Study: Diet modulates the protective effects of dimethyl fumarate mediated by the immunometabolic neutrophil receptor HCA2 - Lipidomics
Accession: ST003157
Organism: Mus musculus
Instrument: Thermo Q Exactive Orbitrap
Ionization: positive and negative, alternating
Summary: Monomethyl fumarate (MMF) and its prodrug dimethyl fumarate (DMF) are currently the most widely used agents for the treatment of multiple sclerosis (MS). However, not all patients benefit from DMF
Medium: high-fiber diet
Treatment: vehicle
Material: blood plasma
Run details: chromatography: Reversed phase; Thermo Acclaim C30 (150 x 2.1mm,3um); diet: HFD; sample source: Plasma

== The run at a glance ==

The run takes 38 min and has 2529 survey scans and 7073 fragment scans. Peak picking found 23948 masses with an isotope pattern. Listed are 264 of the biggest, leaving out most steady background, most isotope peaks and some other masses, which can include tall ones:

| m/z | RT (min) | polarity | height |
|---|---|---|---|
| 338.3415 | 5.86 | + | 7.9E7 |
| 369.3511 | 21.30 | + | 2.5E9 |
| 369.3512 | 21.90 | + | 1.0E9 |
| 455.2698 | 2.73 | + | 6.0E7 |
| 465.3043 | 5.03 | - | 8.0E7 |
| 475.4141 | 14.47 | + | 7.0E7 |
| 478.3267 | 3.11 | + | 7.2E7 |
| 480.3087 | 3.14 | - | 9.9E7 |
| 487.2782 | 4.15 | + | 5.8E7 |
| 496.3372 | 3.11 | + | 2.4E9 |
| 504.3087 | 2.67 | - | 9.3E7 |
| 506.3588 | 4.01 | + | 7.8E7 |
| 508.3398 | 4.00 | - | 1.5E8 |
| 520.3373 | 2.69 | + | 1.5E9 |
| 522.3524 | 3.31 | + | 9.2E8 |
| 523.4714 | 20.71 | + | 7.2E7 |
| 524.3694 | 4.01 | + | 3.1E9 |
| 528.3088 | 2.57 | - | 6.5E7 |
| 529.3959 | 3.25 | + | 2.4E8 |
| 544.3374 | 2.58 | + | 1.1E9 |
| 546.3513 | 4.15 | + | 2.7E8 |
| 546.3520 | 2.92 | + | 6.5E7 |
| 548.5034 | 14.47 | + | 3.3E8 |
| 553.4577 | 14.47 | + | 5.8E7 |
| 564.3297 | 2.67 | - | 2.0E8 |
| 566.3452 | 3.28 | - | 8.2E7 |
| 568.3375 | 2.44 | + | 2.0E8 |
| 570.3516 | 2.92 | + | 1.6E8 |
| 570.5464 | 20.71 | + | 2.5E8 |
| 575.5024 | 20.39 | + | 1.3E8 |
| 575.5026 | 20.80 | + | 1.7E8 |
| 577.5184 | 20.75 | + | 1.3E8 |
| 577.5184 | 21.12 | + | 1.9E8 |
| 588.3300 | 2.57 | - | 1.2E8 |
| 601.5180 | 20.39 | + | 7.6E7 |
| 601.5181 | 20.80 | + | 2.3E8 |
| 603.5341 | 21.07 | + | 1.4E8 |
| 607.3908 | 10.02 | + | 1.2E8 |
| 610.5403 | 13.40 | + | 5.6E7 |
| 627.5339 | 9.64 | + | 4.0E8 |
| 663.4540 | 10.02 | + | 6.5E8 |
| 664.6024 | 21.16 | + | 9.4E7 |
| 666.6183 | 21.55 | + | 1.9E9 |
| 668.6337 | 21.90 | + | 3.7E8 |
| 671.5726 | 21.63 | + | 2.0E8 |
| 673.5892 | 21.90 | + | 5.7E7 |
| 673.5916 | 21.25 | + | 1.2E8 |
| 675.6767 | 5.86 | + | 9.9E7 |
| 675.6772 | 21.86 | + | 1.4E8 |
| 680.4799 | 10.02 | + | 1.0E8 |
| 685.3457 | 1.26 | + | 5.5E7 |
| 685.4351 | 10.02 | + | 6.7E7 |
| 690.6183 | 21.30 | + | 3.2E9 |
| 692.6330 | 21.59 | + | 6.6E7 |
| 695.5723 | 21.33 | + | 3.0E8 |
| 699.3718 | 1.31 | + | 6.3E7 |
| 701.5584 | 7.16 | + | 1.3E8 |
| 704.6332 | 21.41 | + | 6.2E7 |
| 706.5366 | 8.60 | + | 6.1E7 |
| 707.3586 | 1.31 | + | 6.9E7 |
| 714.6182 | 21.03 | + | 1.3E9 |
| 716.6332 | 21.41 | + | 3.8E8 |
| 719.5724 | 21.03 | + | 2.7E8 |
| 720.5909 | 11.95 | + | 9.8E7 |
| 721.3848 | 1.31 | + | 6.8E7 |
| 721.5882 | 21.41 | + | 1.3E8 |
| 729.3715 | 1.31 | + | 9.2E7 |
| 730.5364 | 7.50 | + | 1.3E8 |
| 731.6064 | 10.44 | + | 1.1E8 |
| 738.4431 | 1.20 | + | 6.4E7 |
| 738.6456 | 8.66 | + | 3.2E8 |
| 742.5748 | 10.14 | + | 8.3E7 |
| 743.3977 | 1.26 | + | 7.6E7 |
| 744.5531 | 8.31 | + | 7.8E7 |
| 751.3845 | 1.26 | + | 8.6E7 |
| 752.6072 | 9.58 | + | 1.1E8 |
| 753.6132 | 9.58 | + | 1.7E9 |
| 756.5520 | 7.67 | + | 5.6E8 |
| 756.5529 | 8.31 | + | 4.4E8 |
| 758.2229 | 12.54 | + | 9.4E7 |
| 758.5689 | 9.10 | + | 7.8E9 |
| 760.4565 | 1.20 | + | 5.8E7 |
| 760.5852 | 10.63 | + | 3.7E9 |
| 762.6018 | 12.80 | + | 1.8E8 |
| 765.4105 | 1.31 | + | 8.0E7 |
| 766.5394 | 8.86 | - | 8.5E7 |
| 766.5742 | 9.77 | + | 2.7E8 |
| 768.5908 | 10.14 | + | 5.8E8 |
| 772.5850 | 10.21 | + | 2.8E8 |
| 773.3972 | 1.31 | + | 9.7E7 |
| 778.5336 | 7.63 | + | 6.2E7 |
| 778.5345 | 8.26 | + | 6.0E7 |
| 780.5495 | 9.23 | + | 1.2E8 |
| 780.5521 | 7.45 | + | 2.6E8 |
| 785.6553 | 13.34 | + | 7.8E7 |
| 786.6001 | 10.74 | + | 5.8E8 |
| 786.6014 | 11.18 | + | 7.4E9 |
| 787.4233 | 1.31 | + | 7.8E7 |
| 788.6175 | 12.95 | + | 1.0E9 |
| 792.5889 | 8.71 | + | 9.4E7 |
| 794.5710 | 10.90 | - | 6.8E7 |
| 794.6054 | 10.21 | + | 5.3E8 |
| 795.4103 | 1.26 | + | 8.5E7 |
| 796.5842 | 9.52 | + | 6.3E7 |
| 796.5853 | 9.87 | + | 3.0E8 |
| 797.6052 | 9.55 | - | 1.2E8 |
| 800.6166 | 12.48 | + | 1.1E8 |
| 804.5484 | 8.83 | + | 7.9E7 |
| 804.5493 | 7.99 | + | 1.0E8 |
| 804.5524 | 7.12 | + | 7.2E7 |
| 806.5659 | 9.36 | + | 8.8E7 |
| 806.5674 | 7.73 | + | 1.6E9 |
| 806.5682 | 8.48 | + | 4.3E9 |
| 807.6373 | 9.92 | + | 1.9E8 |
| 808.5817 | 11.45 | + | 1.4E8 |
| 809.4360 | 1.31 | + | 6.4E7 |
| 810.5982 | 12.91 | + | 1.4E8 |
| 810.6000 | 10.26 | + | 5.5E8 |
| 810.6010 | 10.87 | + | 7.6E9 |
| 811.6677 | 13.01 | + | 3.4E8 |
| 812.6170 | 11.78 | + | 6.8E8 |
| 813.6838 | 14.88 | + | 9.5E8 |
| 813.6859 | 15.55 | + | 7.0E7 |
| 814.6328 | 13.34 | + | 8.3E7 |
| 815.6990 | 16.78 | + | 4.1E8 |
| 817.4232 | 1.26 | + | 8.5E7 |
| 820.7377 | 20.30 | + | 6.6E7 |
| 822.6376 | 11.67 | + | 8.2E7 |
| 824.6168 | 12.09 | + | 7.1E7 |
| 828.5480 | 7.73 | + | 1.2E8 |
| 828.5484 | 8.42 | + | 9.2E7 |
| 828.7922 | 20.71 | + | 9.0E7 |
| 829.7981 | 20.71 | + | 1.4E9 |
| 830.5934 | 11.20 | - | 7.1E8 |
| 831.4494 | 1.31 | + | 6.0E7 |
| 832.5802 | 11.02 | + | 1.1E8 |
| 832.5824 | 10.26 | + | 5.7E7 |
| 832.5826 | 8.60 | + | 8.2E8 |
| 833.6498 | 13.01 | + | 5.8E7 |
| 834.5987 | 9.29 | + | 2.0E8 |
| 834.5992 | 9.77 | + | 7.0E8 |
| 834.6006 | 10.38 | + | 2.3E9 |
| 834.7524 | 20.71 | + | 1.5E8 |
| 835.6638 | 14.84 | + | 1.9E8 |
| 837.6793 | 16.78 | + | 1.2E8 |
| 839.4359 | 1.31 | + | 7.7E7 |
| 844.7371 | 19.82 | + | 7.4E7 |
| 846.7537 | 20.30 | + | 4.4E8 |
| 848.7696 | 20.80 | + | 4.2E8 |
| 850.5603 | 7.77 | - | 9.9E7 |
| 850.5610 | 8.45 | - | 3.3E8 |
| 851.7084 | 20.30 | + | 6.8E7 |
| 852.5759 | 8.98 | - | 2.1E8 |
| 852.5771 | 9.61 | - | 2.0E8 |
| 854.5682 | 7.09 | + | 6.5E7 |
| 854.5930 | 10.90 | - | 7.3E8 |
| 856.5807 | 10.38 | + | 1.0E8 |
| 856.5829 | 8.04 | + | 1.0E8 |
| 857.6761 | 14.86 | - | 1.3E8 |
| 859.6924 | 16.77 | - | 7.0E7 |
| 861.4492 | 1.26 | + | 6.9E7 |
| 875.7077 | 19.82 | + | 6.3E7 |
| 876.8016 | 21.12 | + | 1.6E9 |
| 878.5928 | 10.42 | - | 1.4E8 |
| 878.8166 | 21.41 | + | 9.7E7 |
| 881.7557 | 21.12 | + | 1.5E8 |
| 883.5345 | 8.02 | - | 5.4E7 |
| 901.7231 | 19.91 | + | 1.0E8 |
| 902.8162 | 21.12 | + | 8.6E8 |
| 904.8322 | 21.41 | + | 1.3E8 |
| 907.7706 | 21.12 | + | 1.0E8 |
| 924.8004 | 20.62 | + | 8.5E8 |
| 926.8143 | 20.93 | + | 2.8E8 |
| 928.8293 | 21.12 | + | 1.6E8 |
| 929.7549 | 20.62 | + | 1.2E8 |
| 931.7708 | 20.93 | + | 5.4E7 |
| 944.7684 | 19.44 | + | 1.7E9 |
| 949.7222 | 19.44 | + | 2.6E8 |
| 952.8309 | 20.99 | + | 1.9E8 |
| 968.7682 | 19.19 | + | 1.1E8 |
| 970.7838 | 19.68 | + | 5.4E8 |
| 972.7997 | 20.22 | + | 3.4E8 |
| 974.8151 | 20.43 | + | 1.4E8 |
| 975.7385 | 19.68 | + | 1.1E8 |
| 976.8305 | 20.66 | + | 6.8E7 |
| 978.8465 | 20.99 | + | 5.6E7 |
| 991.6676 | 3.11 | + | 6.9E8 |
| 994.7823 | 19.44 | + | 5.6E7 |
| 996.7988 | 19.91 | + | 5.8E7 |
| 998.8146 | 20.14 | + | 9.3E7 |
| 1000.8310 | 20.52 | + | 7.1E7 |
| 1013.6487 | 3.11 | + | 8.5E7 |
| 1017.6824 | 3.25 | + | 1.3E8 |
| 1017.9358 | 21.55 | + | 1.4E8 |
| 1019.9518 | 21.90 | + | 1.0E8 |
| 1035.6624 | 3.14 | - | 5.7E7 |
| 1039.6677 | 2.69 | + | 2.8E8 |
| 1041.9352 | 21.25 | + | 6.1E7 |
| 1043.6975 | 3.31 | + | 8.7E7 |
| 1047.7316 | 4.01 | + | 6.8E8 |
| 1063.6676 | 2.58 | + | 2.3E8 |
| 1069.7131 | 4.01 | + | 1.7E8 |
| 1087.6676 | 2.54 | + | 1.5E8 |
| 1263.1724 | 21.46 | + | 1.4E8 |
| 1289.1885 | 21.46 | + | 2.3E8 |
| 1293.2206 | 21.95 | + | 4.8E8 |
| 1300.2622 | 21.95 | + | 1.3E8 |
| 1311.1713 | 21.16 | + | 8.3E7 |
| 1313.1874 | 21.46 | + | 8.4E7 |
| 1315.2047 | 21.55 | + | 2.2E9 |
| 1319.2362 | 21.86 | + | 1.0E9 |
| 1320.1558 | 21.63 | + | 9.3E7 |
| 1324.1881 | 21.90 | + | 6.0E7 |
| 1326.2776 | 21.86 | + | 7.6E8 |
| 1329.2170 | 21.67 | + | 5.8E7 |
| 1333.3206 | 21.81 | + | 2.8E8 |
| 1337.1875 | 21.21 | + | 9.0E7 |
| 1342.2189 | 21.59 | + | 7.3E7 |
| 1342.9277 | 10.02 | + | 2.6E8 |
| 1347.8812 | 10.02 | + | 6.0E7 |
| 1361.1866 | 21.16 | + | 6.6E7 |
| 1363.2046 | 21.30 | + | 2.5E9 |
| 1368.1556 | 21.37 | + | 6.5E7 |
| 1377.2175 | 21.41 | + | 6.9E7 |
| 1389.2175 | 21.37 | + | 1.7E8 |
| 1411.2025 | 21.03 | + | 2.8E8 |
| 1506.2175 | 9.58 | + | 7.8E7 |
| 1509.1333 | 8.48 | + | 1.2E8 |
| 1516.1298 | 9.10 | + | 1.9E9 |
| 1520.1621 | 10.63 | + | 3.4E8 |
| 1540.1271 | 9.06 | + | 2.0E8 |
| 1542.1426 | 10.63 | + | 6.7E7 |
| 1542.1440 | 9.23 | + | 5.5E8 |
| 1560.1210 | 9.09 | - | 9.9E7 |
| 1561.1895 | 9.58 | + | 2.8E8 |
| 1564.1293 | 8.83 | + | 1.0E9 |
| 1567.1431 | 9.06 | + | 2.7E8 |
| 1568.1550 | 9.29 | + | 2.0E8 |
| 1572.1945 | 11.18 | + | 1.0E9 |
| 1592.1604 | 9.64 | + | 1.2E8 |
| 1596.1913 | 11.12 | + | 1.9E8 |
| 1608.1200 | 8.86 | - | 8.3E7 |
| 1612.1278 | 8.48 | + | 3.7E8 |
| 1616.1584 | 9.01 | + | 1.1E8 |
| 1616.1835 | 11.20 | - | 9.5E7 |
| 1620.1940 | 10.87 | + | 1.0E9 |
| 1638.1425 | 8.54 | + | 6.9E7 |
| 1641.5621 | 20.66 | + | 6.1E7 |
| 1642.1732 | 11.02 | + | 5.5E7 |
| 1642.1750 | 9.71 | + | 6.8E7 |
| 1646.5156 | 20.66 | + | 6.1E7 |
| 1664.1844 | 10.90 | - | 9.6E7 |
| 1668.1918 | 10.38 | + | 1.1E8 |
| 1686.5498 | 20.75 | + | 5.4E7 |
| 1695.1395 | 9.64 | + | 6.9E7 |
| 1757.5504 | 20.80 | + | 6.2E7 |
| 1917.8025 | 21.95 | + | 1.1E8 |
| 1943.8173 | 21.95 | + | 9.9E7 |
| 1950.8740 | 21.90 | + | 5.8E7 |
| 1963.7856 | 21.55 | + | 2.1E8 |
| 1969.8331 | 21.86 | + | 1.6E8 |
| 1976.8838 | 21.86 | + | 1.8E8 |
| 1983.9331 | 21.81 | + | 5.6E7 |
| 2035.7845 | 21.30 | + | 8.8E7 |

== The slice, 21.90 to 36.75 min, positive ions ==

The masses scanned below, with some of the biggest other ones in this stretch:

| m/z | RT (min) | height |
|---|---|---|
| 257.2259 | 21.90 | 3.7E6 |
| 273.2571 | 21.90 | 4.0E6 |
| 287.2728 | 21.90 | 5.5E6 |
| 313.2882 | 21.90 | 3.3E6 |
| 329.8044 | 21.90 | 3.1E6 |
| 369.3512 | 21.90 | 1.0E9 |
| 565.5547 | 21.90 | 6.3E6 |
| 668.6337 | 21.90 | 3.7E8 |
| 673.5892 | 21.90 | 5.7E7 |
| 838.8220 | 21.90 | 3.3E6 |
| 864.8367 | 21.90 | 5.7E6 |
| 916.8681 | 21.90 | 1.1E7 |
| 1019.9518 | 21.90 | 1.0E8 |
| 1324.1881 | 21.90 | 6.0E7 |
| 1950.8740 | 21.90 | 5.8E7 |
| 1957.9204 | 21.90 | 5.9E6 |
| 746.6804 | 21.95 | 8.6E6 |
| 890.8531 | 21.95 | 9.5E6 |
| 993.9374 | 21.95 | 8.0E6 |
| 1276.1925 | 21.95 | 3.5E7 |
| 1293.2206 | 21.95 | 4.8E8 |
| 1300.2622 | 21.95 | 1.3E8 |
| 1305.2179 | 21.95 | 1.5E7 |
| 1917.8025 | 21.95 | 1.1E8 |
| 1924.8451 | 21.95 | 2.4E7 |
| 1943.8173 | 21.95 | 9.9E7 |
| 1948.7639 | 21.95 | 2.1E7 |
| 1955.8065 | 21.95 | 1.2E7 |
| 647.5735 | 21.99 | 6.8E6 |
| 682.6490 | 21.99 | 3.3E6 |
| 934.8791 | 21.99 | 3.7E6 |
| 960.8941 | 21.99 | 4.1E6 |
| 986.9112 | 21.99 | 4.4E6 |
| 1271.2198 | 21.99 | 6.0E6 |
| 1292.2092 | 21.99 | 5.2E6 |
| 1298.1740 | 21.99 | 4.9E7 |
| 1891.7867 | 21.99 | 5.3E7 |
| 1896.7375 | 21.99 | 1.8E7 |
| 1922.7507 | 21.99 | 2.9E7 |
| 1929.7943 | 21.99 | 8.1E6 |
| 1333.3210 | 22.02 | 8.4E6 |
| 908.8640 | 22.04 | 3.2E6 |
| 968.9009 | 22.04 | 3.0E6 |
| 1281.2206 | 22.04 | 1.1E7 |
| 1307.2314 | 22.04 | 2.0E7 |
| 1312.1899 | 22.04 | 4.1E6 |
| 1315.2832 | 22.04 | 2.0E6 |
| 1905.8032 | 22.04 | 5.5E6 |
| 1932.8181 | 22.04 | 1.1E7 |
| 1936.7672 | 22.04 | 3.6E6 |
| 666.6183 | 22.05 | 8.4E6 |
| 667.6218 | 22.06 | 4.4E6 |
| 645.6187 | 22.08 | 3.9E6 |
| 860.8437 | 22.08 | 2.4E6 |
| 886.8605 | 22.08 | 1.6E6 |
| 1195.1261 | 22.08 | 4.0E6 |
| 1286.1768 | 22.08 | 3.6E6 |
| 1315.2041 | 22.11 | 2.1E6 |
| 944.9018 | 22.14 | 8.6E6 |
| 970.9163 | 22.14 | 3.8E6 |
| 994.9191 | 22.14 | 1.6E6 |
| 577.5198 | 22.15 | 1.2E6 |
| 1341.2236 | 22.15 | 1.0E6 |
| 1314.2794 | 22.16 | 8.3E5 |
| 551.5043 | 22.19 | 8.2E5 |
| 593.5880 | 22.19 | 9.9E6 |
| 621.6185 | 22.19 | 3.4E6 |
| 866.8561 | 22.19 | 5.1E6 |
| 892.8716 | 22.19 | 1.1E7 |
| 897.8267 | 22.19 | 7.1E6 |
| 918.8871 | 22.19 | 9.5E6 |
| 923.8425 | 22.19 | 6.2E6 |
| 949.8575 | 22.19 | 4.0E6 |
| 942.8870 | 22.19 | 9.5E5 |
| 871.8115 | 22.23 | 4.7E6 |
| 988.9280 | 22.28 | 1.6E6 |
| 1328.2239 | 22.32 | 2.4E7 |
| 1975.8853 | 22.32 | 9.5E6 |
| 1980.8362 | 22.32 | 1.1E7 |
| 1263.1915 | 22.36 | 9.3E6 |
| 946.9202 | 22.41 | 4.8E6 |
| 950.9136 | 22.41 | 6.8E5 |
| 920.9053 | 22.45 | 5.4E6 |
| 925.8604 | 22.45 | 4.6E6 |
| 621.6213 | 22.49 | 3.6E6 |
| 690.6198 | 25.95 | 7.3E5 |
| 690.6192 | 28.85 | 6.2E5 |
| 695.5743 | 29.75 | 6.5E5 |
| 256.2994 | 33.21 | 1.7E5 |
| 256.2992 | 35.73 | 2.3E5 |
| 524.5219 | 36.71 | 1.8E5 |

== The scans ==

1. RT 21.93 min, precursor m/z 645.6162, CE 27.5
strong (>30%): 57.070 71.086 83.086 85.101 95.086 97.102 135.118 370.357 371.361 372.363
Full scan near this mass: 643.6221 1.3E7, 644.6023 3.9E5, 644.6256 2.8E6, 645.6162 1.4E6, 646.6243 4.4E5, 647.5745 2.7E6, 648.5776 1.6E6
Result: Small ions: 135.118 C10H15+, 97.102 C7H13+, 95.086 C7H11+, 85.101 C6H13+, 83.086 C6H11+, 71.086 C5H11+, 57.070 C4H9+.

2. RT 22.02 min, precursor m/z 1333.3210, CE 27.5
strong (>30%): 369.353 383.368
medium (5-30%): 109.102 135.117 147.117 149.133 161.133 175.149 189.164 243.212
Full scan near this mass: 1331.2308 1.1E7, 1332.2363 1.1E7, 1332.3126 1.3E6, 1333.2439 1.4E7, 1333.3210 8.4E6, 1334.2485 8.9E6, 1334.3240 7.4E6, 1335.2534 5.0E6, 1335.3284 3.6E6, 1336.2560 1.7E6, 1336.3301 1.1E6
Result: Small ions: 161.133 C12H17+, 149.133 C11H17+, 147.117 C11H15+, 135.117 C10H15+, 109.102 C8H13+. The spectrum may be mixed.

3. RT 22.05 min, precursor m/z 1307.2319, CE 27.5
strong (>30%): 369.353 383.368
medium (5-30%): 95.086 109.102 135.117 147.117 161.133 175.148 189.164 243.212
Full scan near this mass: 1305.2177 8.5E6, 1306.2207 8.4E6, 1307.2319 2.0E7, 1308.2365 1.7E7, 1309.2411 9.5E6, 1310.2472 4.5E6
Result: Small ions: 161.133 C12H17+, 147.117 C11H15+, 135.117 C10H15+, 109.102 C8H13+, 95.086 C7H11+.

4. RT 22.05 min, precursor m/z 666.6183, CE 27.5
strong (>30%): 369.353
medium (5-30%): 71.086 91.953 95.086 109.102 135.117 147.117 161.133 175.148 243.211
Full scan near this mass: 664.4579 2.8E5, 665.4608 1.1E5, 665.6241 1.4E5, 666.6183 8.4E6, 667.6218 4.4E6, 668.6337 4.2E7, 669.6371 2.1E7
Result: cholesteryl ester; CE 18:2; C45H76O2; [M+NH4]+.
Peak formulas, by exact mass:
71.086 C5H11+
95.086 C7H11+
109.102 C8H13+
135.117 C10H15+
147.117 C11H15+
161.133 C12H17+
175.148 C13H19+
243.211 C18H27+
369.353 C27H45+

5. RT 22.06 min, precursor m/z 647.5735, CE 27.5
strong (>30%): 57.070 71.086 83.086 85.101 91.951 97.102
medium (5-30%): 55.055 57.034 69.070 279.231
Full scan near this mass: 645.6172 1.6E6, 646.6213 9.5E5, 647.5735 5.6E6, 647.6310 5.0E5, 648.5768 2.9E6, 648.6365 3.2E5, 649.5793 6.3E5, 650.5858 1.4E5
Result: Ion formula probably C43H76NaO2+.
Peak formulas, by exact mass:
55.055 C4H7+
57.034 C3H5O+
57.070 C4H9+
69.070 C5H9+
71.086 C5H11+
83.086 C6H11+
85.101 C6H13+
97.102 C7H13+

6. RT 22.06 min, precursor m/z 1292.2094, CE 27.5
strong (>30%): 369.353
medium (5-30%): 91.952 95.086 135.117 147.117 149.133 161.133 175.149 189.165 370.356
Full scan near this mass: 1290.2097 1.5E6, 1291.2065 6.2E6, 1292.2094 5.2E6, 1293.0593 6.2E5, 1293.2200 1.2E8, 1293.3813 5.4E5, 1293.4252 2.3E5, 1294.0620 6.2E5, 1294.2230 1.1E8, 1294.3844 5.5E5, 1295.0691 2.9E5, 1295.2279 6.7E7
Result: Small ions: 161.133 C12H17+, 149.133 C11H17+, 147.117 C11H15+, 135.117 C10H15+, 95.086 C7H11+.

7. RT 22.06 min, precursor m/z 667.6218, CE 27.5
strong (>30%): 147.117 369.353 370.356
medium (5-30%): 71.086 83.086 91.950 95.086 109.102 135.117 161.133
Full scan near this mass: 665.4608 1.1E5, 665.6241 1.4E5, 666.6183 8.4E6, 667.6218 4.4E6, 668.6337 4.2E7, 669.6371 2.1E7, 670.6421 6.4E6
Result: Ion formula C45H80NO2+; adduct and structure open. The selected precursor is its M+1 isotope peak.

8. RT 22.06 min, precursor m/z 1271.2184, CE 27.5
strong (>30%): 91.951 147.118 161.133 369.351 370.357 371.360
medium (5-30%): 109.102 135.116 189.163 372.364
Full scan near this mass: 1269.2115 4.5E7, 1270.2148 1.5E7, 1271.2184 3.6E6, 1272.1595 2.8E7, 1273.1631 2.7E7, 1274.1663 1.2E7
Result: Small ions: 161.133 C12H17+, 147.118 C11H15+, 109.102 C8H13+.

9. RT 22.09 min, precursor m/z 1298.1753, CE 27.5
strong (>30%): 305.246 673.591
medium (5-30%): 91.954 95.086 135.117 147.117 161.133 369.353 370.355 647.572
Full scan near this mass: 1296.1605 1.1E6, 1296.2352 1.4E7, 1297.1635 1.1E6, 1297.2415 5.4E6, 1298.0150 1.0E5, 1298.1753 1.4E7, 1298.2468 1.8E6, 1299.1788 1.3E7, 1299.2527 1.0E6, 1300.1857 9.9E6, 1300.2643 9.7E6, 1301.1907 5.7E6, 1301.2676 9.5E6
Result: Ion formula probably C90H153O4+. This ion alone may not settle the call. Much of the strong signal is not assigned to this ion.

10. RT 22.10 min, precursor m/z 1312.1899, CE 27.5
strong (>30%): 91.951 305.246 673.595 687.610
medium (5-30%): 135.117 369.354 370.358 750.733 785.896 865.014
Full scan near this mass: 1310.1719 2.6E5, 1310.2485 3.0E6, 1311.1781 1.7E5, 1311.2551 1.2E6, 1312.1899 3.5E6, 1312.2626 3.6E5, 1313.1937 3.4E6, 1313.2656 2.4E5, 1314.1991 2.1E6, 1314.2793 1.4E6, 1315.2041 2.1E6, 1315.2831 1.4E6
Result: Small ions: 135.117 C10H15+.

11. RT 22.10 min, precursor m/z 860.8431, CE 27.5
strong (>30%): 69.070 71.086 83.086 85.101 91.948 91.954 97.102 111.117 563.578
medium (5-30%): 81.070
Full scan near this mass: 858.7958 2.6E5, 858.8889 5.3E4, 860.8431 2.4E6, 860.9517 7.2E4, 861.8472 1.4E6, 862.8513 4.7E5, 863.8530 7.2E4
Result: Small ions: 111.117 C8H15+, 97.102 C7H13+, 85.101 C6H13+, 83.086 C6H11+, 81.070 C6H9+, 71.086 C5H11+, 69.070 C5H9+.

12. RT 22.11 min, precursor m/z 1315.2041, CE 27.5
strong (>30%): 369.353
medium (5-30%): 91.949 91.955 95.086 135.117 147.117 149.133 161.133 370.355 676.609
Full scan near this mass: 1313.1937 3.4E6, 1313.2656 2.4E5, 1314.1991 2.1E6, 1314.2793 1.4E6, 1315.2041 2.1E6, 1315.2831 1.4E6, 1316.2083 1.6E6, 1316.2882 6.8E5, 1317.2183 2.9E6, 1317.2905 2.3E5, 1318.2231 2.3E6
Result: Lipid CE 18:2 (C45H76O2, [2M+NH4]+); chains and positions are not fixed. This ion alone may not settle the call.
Peak formulas, by exact mass:
95.086 C7H11+
135.117 C10H15+
147.117 C11H15+
149.133 C11H17+
161.133 C12H17+
369.353 C27H45+

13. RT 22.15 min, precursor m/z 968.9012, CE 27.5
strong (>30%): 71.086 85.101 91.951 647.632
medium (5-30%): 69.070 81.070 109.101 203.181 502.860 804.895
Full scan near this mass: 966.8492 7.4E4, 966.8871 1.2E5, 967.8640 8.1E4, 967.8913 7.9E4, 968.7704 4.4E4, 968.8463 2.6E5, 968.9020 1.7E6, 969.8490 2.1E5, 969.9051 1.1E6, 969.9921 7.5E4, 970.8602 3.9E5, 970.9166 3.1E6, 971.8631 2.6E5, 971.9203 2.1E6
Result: Ion formula probably C63H118NO5+. This ion alone may not settle the call.
Peak formulas, by exact mass:
69.070 C5H9+
71.086 C5H11+
81.070 C6H9+
85.101 C6H13+
109.101 C8H13+
203.181 C15H23+
647.632 C43H83O3+
804.895 C55H114NO+

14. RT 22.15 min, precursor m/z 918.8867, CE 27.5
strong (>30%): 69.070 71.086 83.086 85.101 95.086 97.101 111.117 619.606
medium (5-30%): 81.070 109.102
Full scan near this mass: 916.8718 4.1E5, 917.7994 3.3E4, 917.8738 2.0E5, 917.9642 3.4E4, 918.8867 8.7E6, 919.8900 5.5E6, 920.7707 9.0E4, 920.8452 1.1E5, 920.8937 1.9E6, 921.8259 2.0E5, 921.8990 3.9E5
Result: Ion formula probably C59H116NO5+.
Peak formulas, by exact mass:
69.070 C5H9+
71.086 C5H11+
81.070 C6H9+
83.086 C6H11+
85.101 C6H13+
95.086 C7H11+
97.101 C7H13+
109.102 C8H13+
111.117 C8H15+
619.606 C41H79O3+

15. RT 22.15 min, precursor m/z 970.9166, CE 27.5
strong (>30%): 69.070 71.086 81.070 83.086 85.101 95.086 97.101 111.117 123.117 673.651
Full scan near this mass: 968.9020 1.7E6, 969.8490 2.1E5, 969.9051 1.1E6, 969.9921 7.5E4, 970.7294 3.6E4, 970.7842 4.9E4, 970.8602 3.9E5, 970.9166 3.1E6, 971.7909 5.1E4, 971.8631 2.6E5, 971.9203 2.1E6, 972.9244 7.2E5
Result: C63H120NO5+; most likely C63H116O5 as [M+NH4]+. No structure assigned.
Peak formulas, by exact mass:
69.070 C5H9+
71.086 C5H11+
81.070 C6H9+
83.086 C6H11+
85.101 C6H13+
95.086 C7H11+
97.101 C7H13+
111.117 C8H15+
123.117 C9H15+
673.651 C45H85O3+

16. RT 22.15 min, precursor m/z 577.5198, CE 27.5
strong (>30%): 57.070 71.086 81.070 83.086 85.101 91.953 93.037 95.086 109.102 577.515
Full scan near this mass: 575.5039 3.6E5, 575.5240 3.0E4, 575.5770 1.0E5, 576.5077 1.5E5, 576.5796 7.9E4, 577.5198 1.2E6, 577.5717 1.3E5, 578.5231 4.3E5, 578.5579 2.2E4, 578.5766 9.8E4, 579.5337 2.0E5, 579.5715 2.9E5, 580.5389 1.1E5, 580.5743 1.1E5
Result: Small ions: 109.102 C8H13+, 95.086 C7H11+, 85.101 C6H13+, 83.086 C6H11+, 81.070 C6H9+, 71.086 C5H11+, 57.070 C4H9+.

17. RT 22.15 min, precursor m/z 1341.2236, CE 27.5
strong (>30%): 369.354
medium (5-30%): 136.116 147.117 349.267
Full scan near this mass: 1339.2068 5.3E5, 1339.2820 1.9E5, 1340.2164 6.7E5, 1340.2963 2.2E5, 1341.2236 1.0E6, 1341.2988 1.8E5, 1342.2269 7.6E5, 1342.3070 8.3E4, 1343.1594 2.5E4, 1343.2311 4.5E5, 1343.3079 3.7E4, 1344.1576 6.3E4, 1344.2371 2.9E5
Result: Ion formula probably C90H159NNaO4+. This ion alone may not settle the call.
Peak formulas, by exact mass:
147.117 C11H15+
369.354 C27H45+

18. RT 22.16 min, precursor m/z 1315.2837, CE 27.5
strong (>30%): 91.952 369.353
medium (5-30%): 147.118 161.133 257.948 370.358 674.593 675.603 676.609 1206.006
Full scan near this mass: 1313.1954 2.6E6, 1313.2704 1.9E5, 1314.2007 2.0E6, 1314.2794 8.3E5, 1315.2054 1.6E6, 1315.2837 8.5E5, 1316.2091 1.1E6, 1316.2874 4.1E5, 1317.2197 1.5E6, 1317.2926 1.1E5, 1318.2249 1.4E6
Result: Small ions: 161.133 C12H17+, 147.118 C11H15+. The spectrum may be mixed.

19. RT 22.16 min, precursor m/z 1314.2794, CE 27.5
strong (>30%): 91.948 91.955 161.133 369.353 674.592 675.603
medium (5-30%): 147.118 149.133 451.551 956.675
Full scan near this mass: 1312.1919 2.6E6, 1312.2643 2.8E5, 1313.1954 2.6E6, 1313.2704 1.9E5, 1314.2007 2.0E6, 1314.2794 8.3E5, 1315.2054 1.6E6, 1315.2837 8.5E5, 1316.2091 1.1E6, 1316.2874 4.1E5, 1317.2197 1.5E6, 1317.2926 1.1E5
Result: Small ions: 149.133 C11H17+, 147.118 C11H15+. The spectrum may be mixed.

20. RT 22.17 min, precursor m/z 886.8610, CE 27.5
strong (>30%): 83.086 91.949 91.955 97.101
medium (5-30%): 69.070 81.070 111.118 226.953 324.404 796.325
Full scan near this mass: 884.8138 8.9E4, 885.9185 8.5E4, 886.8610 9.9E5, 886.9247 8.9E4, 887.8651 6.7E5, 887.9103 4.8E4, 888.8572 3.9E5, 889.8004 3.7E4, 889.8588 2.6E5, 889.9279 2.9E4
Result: Small ions: 111.118 C8H15+, 97.101 C7H13+, 83.086 C6H11+, 69.070 C5H9+.

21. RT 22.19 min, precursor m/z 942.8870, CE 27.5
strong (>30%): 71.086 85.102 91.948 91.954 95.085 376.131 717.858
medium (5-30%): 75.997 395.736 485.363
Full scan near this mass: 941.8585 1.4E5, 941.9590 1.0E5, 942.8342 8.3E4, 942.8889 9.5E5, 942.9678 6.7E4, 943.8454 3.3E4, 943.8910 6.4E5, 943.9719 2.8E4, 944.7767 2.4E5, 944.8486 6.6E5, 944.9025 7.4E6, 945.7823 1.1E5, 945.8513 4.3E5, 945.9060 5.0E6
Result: Ion formula probably C61H116NO5+. This ion alone may not settle the call.

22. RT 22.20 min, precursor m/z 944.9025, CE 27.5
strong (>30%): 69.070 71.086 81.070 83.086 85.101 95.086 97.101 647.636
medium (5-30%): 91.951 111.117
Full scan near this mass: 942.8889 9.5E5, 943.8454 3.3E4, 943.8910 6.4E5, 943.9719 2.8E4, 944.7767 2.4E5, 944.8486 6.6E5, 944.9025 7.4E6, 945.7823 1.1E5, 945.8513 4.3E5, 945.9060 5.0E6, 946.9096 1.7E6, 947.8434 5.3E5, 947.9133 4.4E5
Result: Ion formula probably C61H118NO5+.
Peak formulas, by exact mass:
69.070 C5H9+
71.086 C5H11+
81.070 C6H9+
83.086 C6H11+
85.101 C6H13+
95.086 C7H11+
97.101 C7H13+
111.117 C8H15+
647.636 C43H83O3+

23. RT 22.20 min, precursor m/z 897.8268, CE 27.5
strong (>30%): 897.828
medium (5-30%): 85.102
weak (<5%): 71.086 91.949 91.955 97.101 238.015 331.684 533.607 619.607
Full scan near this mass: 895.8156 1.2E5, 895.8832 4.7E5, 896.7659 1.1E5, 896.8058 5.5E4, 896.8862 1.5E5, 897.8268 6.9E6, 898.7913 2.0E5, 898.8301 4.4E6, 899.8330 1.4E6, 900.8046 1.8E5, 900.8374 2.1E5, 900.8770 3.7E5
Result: Ion formula probably C57H110NaO5+.
Peak formulas, by exact mass:
71.086 C5H11+
85.102 C6H13+
97.101 C7H13+
533.607 C38H77+
897.828 C57H110NaO5+ precursor

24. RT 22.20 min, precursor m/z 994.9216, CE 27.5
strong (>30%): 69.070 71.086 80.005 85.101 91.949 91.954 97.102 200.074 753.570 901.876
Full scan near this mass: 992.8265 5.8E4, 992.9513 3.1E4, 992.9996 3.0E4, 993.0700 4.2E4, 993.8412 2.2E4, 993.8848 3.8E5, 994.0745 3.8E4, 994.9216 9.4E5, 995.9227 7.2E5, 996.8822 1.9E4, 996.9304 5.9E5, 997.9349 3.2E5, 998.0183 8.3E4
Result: Ion formula probably C65H120NO5+. This ion alone may not settle the call.
Peak formulas, by exact mass:
69.070 C5H9+
71.086 C5H11+
85.101 C6H13+
97.102 C7H13+
901.876 C63H113O2+ (C2H7NO3 lost)

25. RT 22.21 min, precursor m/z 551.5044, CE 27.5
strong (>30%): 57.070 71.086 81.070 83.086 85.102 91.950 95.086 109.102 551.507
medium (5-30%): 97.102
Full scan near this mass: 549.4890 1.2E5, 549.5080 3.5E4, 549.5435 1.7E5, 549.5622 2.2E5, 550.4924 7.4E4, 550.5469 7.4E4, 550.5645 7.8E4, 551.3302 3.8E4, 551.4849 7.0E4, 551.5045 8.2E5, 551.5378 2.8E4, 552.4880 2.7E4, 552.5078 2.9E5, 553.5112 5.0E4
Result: Ion formula C35H67O4+; adduct and structure open.
Peak formulas, by exact mass:
57.070 C4H9+
71.086 C5H11+
81.070 C6H9+
83.086 C6H11+
85.102 C6H13+
95.086 C7H11+
97.102 C7H13+
109.102 C8H13+
551.507 C35H67O4+ precursor

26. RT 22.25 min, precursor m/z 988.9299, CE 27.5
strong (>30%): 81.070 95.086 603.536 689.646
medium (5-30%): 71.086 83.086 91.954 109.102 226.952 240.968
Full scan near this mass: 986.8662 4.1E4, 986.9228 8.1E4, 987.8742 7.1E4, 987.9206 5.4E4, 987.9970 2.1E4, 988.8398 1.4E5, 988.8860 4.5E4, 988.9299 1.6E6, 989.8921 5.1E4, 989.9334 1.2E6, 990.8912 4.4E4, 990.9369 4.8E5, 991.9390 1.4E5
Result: Level 3: TG 60:2 | C63H118O6 | [M+NH4]+.
Peak formulas, by exact mass:
71.086 C5H11+
81.070 C6H9+
83.086 C6H11+
95.086 C7H11+
109.102 C8H13+
603.536 C39H71O4+
689.646 C45H85O4+

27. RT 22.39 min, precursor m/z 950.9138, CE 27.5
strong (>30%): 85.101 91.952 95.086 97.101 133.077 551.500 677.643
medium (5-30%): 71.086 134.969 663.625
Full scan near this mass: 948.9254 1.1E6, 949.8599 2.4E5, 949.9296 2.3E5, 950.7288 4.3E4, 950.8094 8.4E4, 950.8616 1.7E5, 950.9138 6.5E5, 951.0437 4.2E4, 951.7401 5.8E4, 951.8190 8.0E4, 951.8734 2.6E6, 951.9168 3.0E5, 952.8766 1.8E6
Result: triacylglycerol; TG 57:0; C60H116O6; [M+NH4]+.
Peak formulas, by exact mass:
71.086 C5H11+
85.101 C6H13+
95.086 C7H11+
97.101 C7H13+
551.500 C35H67O4+
663.625 C43H83O4+
677.643 C44H85O4+

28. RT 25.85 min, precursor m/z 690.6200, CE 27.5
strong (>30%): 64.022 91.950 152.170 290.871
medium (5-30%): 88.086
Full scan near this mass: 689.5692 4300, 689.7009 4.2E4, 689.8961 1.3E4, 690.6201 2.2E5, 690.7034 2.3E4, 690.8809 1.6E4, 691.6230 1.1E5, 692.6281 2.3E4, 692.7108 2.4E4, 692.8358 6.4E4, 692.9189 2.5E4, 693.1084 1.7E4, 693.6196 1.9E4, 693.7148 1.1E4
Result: Ion formula probably C47H80NO2+. A better scan would help confirm this. Much of the strong signal is not assigned to this ion.

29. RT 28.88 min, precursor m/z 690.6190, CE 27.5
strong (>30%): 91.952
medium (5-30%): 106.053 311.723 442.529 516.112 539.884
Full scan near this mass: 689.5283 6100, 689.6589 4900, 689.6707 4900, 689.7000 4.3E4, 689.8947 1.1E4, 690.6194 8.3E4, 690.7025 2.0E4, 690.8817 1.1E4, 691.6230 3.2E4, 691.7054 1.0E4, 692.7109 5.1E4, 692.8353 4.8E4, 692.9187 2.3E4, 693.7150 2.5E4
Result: Reads as inorganic or metal-containing ion.

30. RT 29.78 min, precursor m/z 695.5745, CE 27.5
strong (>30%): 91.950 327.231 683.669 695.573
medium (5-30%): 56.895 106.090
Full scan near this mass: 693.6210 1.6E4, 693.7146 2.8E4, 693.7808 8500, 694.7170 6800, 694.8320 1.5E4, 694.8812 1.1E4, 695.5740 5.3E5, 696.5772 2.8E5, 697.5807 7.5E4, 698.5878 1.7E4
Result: Reads as inorganic or metal-containing ion.

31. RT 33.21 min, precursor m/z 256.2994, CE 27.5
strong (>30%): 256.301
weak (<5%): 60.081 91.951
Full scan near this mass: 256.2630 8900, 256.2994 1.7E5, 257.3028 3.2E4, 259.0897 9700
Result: [M]+ of C17H38N: Trimethyltetradecylammonium, CCCCCCCCCCCCCC[N+](C)(C)C, or an isomer much like it.
Peak formulas, by exact mass:
60.081 C3H10N+
256.301 C17H38N+ precursor

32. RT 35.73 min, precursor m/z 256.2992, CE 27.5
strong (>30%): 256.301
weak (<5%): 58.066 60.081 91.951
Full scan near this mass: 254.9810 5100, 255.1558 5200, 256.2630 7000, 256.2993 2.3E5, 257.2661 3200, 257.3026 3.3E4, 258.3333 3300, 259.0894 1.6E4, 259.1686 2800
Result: [M]+ of C17H38N: Trimethyltetradecylammonium, CCCCCCCCCCCCCC[N+](C)(C)C, or an isomer much like it.
Peak formulas, by exact mass:
58.066 C3H8N+
60.081 C3H10N+
256.301 C17H38N+ precursor

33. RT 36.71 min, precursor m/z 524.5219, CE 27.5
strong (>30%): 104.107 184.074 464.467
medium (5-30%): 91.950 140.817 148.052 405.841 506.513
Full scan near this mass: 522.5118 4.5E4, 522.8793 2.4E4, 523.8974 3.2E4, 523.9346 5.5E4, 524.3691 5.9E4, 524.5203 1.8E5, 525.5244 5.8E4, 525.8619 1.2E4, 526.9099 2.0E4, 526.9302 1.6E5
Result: Mass differences fit H2O to 506.513. Small ions: 104.107 C5H14NO+. Commonly read as 104.107 (choline), though other structures fit.

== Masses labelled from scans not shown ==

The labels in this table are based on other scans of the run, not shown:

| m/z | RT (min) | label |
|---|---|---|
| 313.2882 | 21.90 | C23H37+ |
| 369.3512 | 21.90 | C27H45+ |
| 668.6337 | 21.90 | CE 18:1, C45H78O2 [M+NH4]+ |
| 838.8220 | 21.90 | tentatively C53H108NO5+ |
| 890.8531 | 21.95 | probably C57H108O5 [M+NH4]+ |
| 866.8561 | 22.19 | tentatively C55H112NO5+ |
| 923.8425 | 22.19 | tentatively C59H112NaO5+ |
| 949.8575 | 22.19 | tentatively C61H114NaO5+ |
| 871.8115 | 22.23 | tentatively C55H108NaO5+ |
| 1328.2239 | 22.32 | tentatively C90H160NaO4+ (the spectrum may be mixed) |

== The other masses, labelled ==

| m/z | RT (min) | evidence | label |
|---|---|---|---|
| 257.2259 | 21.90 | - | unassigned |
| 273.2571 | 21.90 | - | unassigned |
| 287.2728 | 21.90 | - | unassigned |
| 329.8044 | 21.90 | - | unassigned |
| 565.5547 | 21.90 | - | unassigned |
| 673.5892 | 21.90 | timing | probably [M+Na]+ of the molecule that gives 668.6337 (CE 18:1) |
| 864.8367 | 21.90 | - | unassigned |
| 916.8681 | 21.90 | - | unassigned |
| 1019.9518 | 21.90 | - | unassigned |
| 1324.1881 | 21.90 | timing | probably [2M+Na]+ of the molecule that gives 668.6337 (CE 18:1) |
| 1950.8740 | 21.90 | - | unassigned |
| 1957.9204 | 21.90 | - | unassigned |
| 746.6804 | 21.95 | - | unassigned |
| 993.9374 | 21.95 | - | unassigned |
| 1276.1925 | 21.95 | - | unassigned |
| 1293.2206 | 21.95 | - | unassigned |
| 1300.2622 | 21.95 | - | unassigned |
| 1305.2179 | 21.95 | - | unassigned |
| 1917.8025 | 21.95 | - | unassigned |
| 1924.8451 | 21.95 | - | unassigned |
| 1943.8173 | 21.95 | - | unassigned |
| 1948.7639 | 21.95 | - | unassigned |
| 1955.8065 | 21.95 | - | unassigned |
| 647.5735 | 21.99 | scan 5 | tentatively C43H76NaO2+ |
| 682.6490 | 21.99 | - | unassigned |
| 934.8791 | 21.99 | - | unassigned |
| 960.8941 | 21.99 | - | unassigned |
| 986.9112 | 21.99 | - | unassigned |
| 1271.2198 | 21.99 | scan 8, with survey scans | probably an isotope peak of 1267.2051 |
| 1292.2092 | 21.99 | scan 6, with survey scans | probably an isotope peak of 1291.2053 |
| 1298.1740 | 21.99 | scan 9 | tentatively C90H153O4+ (the spectrum may be mixed) |
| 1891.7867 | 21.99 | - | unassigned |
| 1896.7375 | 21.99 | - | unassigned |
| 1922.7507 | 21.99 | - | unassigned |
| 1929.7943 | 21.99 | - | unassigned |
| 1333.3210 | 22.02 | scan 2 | unassigned |
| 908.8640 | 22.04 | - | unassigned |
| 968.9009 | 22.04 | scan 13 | tentatively C63H118NO5+ |
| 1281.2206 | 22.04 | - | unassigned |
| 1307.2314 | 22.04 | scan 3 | unassigned |
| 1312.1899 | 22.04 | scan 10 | unassigned |
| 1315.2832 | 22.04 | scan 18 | unassigned |
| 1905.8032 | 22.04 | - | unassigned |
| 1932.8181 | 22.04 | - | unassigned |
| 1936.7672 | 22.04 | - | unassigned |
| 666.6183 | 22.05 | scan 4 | CE 18:2, C45H76O2 [M+NH4]+ |
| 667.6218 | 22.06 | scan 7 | perhaps an isotope peak of C45H80NO2+ |
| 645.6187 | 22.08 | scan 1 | unassigned |
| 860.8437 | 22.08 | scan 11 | unassigned |
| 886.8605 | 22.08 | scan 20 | unassigned |
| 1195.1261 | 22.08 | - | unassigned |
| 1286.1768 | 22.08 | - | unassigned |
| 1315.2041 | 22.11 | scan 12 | likely CE 18:2, C45H76O2 [2M+NH4]+ |
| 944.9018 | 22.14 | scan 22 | tentatively C61H118NO5+ |
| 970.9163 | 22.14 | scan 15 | probably C63H116O5 [M+NH4]+ |
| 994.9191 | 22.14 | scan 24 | tentatively C65H120NO5+ |
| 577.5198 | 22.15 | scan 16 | unassigned |
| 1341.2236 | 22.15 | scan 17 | tentatively C90H159NNaO4+ |
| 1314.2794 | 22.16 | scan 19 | unassigned |
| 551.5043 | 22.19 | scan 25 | C35H67O4+ |
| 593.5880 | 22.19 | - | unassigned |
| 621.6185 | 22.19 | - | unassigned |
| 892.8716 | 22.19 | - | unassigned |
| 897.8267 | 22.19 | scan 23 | tentatively C57H110NaO5+ |
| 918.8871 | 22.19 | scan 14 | tentatively C59H116NO5+ |
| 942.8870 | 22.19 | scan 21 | tentatively C61H116NO5+ |
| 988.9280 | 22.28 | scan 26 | TG 60:2, C63H118O6 [M+NH4]+ |
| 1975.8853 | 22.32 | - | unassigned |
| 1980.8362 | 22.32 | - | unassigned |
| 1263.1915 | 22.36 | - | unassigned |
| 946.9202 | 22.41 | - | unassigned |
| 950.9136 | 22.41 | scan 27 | TG 57:0, C60H116O6 [M+NH4]+ |
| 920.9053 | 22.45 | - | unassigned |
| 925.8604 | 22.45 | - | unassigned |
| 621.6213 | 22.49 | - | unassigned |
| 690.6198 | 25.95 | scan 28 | tentatively C47H80NO2+ (the spectrum may be mixed) |
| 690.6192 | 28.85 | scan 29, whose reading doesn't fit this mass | unassigned |
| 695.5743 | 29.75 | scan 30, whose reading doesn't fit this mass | unassigned |
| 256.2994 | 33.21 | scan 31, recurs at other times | Trimethyltetradecylammonium or an isomer, C17H38N [M]+, usually a lab contaminant (perhaps background, or a peak's tail) |
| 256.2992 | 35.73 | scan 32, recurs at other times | Trimethyltetradecylammonium or an isomer, C17H38N [M]+, usually a lab contaminant (perhaps background, or a peak's tail) |
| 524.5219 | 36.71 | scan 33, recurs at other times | unassigned (perhaps background, or a peak's tail) |

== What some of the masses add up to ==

- At 21.90 min, 3 masses probably come from one molecule, CE 18:1 (C45H78O2): 668.6337 [M+NH4]+, 673.5892 [M+Na]+ and 1324.1881 [2M+Na]+.